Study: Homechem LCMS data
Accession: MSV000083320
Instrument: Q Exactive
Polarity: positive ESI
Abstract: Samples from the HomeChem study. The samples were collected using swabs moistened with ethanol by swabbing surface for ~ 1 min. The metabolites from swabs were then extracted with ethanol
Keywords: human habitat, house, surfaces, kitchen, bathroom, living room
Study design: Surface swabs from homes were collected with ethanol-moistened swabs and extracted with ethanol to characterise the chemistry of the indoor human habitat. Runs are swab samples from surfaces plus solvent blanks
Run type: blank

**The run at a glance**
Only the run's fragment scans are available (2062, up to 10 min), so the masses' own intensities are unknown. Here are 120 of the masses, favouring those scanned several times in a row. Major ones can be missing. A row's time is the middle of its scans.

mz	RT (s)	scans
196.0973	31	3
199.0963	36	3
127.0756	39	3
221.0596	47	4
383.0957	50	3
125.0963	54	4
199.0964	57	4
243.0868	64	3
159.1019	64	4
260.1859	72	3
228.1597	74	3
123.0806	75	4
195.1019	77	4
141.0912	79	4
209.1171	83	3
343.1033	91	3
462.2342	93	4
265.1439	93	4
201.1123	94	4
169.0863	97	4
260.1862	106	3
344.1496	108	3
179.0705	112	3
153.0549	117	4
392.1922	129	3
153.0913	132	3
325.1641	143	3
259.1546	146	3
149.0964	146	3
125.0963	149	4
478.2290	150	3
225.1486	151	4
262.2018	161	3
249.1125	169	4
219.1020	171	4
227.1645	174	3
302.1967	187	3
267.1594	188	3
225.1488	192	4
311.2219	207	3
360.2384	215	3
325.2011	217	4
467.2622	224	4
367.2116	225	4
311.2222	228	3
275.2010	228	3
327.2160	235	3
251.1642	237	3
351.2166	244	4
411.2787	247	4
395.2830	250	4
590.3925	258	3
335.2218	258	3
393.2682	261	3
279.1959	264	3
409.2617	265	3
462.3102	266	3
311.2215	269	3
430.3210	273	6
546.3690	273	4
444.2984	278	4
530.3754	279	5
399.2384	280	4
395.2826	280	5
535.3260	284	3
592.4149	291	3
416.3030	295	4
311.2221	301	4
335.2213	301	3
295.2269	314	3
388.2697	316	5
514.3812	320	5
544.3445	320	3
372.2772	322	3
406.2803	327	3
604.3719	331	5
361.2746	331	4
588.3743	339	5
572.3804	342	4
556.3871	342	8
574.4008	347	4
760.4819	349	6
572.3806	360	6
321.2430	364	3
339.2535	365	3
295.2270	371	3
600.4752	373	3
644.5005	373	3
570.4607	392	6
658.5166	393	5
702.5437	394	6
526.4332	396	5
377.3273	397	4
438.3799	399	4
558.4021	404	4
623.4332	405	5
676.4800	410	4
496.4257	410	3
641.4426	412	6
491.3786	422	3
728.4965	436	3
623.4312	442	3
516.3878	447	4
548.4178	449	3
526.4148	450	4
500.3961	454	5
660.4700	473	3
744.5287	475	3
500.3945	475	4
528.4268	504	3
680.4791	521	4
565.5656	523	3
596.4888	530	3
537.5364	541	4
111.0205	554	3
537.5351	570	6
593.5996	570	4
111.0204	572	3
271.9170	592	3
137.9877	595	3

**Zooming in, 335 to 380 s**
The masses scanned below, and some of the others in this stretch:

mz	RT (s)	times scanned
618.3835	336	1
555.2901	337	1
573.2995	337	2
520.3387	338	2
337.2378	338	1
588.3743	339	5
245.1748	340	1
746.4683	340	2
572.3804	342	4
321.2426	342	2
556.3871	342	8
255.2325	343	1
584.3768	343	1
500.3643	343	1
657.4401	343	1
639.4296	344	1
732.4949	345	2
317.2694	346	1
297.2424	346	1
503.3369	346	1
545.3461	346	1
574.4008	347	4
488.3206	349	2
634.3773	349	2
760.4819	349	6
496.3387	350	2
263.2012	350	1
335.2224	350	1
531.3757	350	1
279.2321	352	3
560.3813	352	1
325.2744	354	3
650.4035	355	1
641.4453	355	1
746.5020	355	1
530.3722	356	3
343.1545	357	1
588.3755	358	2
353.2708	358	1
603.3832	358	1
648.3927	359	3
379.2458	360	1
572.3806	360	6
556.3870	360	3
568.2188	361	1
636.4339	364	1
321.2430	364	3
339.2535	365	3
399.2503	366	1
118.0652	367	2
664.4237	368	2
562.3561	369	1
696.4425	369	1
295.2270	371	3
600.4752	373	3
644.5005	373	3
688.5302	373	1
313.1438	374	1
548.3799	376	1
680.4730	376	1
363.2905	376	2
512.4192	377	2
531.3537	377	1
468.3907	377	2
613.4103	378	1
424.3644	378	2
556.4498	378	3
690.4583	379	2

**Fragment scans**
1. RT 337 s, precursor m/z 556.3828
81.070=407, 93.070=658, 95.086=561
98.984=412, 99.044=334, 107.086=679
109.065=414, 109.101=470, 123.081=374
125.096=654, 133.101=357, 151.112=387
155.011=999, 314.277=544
Tentative composition C30H54NO8+. Another ion of the same compound would help confirm this.
Peaks:
- m/z 151.112 C10H15O+
- m/z 109.101 C8H13+
- m/z 109.065 C7H9O+
- m/z 107.086 C8H11+
- m/z 99.044 C5H7O2+
- m/z 95.086 C7H11+
- m/z 93.070 C7H9+
- m/z 81.070 C6H9+

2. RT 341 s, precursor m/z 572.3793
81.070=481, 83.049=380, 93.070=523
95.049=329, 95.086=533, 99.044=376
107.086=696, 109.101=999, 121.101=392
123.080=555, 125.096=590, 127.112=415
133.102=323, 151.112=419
Formula candidates: C30H54NO9+ 0.71. Under C30H54NO9+: fragment formulas: 151.112 C10H15O+, 127.112 C8H15O+, 109.101 C8H13+, 107.086 C8H11+, 99.044 C5H7O2+, 95.086 C7H11+, 95.049 C6H7O+, 93.070 C7H9+, 83.049 C5H7O+, 81.070 C6H9+. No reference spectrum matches. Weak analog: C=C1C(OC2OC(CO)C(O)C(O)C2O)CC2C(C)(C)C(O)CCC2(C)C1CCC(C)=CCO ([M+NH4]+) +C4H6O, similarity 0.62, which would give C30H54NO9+.

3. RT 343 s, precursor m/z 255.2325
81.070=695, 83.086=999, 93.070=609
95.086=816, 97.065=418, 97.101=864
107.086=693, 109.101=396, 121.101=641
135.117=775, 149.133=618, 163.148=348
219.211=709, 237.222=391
Composition C16H31O2+; not identified further. Class: Fatty Acyls.
Peaks:
- m/z 237.222 C16H29O+
- m/z 219.211 C16H27+
- m/z 135.117 C10H15+
- m/z 109.101 C8H13+
- m/z 107.086 C8H11+
- m/z 97.101 C7H13+
- m/z 97.065 C6H9O+
- m/z 95.086 C7H11+
- m/z 93.070 C7H9+
- m/z 83.086 C6H11+
- m/z 81.070 C6H9+

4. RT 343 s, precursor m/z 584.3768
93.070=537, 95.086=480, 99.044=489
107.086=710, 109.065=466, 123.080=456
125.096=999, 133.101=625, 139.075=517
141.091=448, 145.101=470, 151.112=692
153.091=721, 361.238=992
By mass alone: 109.065 C7H9O+, 107.086 C8H11+, 95.086 C7H11+, 93.070 C7H9+. Formula candidates: C38H50NO4+ 0.09. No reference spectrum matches.

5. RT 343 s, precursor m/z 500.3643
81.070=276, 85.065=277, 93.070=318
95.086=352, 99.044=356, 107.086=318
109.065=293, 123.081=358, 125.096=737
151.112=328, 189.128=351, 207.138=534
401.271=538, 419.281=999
By mass alone: 151.112 C10H15O+, 109.065 C7H9O+, 107.086 C8H11+, 99.044 C5H7O2+, 95.086 C7H11+, 93.070 C7H9+, 85.065 C5H9O+, 81.070 C6H9+. No formula scored well. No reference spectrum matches.

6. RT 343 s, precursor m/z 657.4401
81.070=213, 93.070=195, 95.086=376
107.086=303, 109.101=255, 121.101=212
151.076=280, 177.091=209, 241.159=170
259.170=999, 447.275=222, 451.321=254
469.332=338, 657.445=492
By mass alone: 109.101 C8H13+, 107.086 C8H11+, 95.086 C7H11+, 93.070 C7H9+, 81.070 C6H9+. Formula candidates: C39H61O8+ 0.14. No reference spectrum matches.

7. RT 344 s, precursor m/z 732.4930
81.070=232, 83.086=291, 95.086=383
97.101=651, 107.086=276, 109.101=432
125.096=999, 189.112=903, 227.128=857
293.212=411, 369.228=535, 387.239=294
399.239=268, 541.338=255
By mass alone: 109.101 C8H13+, 107.086 C8H11+, 97.101 C7H13+, 95.086 C7H11+, 83.086 C6H11+, 81.070 C6H9+. Formula candidates: C38H70NO12+ 0.12. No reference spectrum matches.

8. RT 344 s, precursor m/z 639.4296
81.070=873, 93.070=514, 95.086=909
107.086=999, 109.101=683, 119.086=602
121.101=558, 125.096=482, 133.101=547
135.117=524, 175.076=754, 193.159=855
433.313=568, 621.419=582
Formula only (level 4): C39H58O7, [M+H]+.
Peaks:
- m/z 621.419 C39H57O6+
- m/z 193.159 C13H21O+
- m/z 175.076 C11H11O2+
- m/z 135.117 C10H15+
- m/z 119.086 C9H11+
- m/z 109.101 C8H13+
- m/z 107.086 C8H11+
- m/z 95.086 C7H11+
- m/z 93.070 C7H9+
- m/z 81.070 C6H9+

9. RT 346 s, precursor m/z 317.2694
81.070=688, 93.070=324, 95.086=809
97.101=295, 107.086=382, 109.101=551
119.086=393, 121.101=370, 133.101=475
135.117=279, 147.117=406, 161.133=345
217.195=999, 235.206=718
Likely formula C18H36O4 ([M+H]+, ion C18H37O4+). Class: Fatty Acyls.
Peaks:
- m/z 235.206 C16H27O+
- m/z 217.195 C16H25+
- m/z 161.133 C12H17+
- m/z 135.117 C10H15+
- m/z 119.086 C9H11+
- m/z 109.101 C8H13+
- m/z 107.086 C8H11+
- m/z 97.101 C7H13+
- m/z 95.086 C7H11+
- m/z 93.070 C7H9+
- m/z 81.070 C6H9+

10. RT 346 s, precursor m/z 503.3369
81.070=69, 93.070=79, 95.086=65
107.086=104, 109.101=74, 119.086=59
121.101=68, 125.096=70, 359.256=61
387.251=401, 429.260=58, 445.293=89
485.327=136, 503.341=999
Neutral losses: H2O to 485.327. By mass alone: 119.086 C9H11+, 109.101 C8H13+, 107.086 C8H11+, 95.086 C7H11+, 93.070 C7H9+, 81.070 C6H9+. No formula scored well. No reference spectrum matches.

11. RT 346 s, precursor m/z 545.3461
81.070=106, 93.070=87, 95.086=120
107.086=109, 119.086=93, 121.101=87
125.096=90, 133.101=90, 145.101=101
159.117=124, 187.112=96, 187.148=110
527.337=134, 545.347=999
Likely formula C30H50O7 ([M+Na]+, ion C30H50NaO7+).
Peaks:
- m/z 545.347 precursor
- m/z 527.337 C30H48NaO6+
- m/z 187.148 C14H19+
- m/z 187.112 C13H15O+
- m/z 159.117 C12H15+
- m/z 119.086 C9H11+
- m/z 107.086 C8H11+
- m/z 95.086 C7H11+
- m/z 93.070 C7H9+
- m/z 81.070 C6H9+

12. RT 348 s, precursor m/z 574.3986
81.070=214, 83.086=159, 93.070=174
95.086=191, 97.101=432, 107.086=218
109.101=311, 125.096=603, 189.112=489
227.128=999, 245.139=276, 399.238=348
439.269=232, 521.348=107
By mass alone: 109.101 C8H13+, 107.086 C8H11+, 97.101 C7H13+, 95.086 C7H11+, 93.070 C7H9+, 83.086 C6H11+, 81.070 C6H9+. Formula candidates: C30H56NO9+ 0.16. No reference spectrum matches.

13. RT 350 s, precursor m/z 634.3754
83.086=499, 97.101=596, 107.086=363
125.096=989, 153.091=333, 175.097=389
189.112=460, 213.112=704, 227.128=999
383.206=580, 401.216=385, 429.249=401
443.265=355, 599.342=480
By mass alone: 107.086 C8H11+, 97.101 C7H13+, 83.086 C6H11+. No formula scored well. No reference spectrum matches.

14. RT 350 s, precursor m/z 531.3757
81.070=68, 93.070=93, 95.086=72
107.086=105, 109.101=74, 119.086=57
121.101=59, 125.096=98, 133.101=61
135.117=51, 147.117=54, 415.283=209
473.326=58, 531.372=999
By mass alone: 135.117 C10H15+, 119.086 C9H11+, 109.101 C8H13+, 107.086 C8H11+, 95.086 C7H11+, 93.070 C7H9+, 81.070 C6H9+. No formula scored well. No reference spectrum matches.

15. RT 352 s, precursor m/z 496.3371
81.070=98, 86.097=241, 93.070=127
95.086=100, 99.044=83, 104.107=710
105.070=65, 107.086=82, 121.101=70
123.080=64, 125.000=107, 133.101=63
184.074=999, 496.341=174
By mass alone: 107.086 C8H11+, 105.070 C8H9+, 104.107 C5H14NO+, 95.086 C7H11+, 93.070 C7H9+, 86.097 C5H12N+, 81.070 C6H9+. Commonly read as 104.107 (choline), though other structures fit. No formula scored well. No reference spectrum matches.

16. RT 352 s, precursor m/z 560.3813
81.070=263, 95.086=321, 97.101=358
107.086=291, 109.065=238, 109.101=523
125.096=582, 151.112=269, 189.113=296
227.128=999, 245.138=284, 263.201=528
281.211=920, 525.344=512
Tentative composition C29H54NO9+.
Peaks:
- m/z 525.344 C29H49O8+
- m/z 281.211 C17H29O3+
- m/z 263.201 C17H27O2+
- m/z 245.138 C12H21O5+
- m/z 227.128 C12H19O4+
- m/z 189.113 C9H17O4+
- m/z 151.112 C10H15O+
- m/z 109.101 C8H13+
- m/z 109.065 C7H9O+
- m/z 107.086 C8H11+
- m/z 97.101 C7H13+
- m/z 95.086 C7H11+
- m/z 81.070 C6H9+

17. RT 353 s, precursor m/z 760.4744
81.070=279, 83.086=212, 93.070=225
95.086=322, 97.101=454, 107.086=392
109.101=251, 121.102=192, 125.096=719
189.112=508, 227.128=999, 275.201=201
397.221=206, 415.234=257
By mass alone: 109.101 C8H13+, 107.086 C8H11+, 97.101 C7H13+, 95.086 C7H11+, 93.070 C7H9+, 83.086 C6H11+, 81.070 C6H9+. No formula scored well. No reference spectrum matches.

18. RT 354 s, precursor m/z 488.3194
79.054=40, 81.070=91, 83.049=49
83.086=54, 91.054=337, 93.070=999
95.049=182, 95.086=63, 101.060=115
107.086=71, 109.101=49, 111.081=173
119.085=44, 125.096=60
By mass alone: 111.081 C7H11O+, 107.086 C8H11+, 101.060 C5H9O2+, 95.086 C7H11+, 95.049 C6H7O+, 93.070 C7H9+, 91.054 C7H7+, 83.086 C6H11+, 81.070 C6H9+. Commonly read as 91.054 (benzyl or tropylium), though other structures fit. Formula candidates: C29H46NO3S+ 0.47. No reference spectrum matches.

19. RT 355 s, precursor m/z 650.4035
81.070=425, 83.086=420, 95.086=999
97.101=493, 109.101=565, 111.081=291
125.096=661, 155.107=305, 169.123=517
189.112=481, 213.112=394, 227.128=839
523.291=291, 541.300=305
Tentative composition C32H58NO12+. The selected precursor is its M+2 isotope peak.

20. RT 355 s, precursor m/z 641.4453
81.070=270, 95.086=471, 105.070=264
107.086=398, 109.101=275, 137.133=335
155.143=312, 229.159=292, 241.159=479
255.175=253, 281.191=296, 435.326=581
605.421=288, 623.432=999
Tentative composition C39H61O7+. Another ion of the same compound would help confirm this.
Peaks:
- m/z 623.432 C39H59O6+
- m/z 605.421 C39H57O5+
- m/z 435.326 C30H43O2+
- m/z 281.191 C20H25O+
- m/z 255.175 C18H23O+
- m/z 241.159 C17H21O+
- m/z 229.159 C16H21O+
- m/z 155.143 C10H19O+
- m/z 137.133 C10H17+
- m/z 109.101 C8H13+
- m/z 107.086 C8H11+
- m/z 105.070 C8H9+
- m/z 95.086 C7H11+
- m/z 81.070 C6H9+

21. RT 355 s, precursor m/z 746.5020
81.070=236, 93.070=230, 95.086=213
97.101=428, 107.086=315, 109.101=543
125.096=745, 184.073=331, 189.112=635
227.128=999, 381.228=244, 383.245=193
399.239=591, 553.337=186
By mass alone: 109.101 C8H13+, 107.086 C8H11+, 97.101 C7H13+, 95.086 C7H11+, 93.070 C7H9+, 81.070 C6H9+. Formula candidates: C46H68NO7+ 0.10. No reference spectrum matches.

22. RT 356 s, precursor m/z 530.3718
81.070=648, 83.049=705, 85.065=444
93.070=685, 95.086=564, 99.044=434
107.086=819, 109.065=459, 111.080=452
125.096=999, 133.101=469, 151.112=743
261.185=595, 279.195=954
By mass alone: 151.112 C10H15O+, 107.086 C8H11+, 99.044 C5H7O2+, 95.086 C7H11+, 93.070 C7H9+, 85.065 C5H9O+, 83.049 C5H7O+, 81.070 C6H9+. Formula candidates: C28H52NO8+ 0.15. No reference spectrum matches. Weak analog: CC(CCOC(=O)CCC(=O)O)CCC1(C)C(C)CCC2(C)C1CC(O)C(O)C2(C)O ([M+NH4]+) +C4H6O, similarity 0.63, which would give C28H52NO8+.

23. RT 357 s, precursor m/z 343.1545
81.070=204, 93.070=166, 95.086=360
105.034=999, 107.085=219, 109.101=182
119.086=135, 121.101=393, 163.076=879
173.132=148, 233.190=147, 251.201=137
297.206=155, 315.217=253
Likely formula C20H22O5 ([M+H]+, ion C20H23O5+).
Peaks:
- m/z 173.132 C13H17+
- m/z 163.076 C10H11O2+
- m/z 119.086 C9H11+
- m/z 109.101 C8H13+
- m/z 107.085 C8H11+
- m/z 105.034 C7H5O+
- m/z 95.086 C7H11+
- m/z 93.070 C7H9+
- m/z 81.070 C6H9+
Candidates for C20H22O5 [M+H]+, with the chance of each:
- 3-(3-benzoyloxypropoxy)propyl benzoate, O=C(OCCCOCCCOC(=O)c1ccccc1)c1ccccc1 0.07
- Di(propylene glycol) dibenzoate, CC(COCC(C)OC(=O)c1ccccc1)OC(=O)c1ccccc1 0.06
- 2-(2-benzoyloxypropoxy)propyl benzoate, CC(COC(=O)c1ccccc1)OCC(C)OC(=O)c1ccccc1 0.06
- 2-(1-benzoyloxypropan-2-yloxy)propyl benzoate, CC(COC(=O)c1ccccc1)OC(C)COC(=O)c1ccccc1 0.05
- 1-(1-benzoyloxypropoxy)propyl benzoate, CCC(OC(=O)c1ccccc1)OC(CC)OC(=O)c1ccccc1 0.04
- something else 0.72

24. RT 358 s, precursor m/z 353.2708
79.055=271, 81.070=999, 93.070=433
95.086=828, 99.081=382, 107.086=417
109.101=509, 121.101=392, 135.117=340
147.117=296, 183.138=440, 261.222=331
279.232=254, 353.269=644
A weak lead: MG 18:2;O, C21H38O5, [M+H-H2O]+.
Peaks:
- m/z 353.269 precursor
- m/z 279.232 C18H31O2+
- m/z 261.222 C18H29O+
- m/z 183.138 C11H19O2+
- m/z 135.117 C10H15+
- m/z 109.101 C8H13+
- m/z 107.086 C8H11+
- m/z 99.081 C6H11O+
- m/z 95.086 C7H11+
- m/z 93.070 C7H9+
- m/z 81.070 C6H9+
- m/z 79.055 C6H7+

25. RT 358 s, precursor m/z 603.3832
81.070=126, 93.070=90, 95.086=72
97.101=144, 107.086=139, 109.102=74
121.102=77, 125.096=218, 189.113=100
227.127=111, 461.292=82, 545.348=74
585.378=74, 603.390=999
By mass alone: 109.102 C8H13+, 107.086 C8H11+, 97.101 C7H13+, 95.086 C7H11+, 93.070 C7H9+, 81.070 C6H9+. No formula scored well. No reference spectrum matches.

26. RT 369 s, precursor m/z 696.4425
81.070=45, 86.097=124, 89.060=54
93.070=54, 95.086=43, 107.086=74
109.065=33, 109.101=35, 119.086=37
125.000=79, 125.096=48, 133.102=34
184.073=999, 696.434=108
By mass alone: 107.086 C8H11+, 93.070 C7H9+, 89.060 C4H9O2+, 86.097 C5H12N+. Formula candidates: C34H67NO11P+ 0.14. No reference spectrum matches.

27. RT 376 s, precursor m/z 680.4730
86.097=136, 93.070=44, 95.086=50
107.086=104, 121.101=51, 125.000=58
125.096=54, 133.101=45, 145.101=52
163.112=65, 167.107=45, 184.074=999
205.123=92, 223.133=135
By mass alone: 163.112 C11H15O+, 107.086 C8H11+, 95.086 C7H11+, 86.097 C5H12N+. No formula scored well. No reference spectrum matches.

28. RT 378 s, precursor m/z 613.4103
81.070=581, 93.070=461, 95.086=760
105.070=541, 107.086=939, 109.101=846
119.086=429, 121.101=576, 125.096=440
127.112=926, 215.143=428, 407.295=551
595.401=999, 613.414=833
Composition C37H57O7+; not identified further.
Peaks:
- m/z 613.414 precursor
- m/z 595.401 C37H55O6+
- m/z 407.295 C28H39O2+
- m/z 215.143 C15H19O+
- m/z 127.112 C8H15O+
- m/z 119.086 C9H11+
- m/z 109.101 C8H13+
- m/z 107.086 C8H11+
- m/z 105.070 C8H9+
- m/z 95.086 C7H11+
- m/z 93.070 C7H9+
- m/z 81.070 C6H9+

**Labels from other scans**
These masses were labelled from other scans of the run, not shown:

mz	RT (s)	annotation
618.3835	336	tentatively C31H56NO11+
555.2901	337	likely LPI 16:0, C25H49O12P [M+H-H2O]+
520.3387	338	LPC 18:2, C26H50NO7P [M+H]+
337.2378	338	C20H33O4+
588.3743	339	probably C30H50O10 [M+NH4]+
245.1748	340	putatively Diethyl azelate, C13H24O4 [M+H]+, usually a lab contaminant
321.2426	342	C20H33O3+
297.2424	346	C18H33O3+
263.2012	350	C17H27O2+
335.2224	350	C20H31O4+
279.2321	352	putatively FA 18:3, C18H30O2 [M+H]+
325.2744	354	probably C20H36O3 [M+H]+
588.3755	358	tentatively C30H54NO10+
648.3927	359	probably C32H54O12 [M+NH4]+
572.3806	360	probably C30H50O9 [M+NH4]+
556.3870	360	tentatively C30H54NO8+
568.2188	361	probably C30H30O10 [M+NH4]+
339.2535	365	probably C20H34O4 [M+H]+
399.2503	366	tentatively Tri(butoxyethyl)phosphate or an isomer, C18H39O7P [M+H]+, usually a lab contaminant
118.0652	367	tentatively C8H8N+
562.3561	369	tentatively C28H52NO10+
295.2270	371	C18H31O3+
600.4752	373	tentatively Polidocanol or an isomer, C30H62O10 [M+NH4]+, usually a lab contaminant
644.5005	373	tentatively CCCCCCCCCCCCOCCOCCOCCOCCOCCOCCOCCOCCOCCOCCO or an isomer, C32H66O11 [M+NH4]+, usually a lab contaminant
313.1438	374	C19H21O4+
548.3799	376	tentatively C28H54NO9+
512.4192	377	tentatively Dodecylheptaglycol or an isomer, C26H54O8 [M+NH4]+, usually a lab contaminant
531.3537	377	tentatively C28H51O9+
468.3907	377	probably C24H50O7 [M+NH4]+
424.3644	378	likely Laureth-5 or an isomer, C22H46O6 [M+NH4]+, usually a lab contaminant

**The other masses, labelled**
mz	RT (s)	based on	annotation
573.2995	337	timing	probably [M+H]+ of the molecule that gives 555.2901 (likely LPI 16:0)
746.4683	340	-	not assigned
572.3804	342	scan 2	not assigned
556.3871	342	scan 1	tentatively C30H54NO8+
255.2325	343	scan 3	C16H31O2+
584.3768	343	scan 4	not assigned
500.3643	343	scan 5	not assigned
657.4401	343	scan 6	not assigned
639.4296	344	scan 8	probably C39H58O7 [M+H]+
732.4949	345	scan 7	not assigned
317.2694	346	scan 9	probably C18H36O4 [M+H]+
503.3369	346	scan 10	not assigned
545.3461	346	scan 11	probably C30H50O7 [M+Na]+
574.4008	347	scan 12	not assigned
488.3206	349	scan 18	not assigned
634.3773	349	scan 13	not assigned
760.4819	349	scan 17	not assigned
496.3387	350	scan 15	not assigned
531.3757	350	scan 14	not assigned
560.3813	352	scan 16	tentatively C29H54NO9+
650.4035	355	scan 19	perhaps an isotope peak of C32H58NO12+
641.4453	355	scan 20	tentatively C39H61O7+
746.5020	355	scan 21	not assigned
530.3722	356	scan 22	not assigned
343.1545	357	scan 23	probably C20H22O5 [M+H]+
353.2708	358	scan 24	tentatively MG 18:2;O, C21H38O5 [M+H-H2O]+
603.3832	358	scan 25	not assigned
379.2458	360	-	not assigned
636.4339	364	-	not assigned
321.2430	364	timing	probably [M+H-H2O]+ of the molecule that gives 339.2535 (C20H34O4)
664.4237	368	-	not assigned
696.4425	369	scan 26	not assigned
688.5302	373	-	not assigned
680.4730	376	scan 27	not assigned
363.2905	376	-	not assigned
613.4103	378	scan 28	C37H57O7+
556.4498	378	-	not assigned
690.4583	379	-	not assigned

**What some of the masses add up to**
- At 337 s, 2 masses probably come from one molecule, likely LPI 16:0 (C25H49O12P): 555.2901 [M+H-H2O]+ and 573.2995 [M+H]+.
- At 365 s, 2 masses probably come from one molecule, C20H34O4: 339.2535 [M+H]+ and 321.2430 [M+H-H2O]+.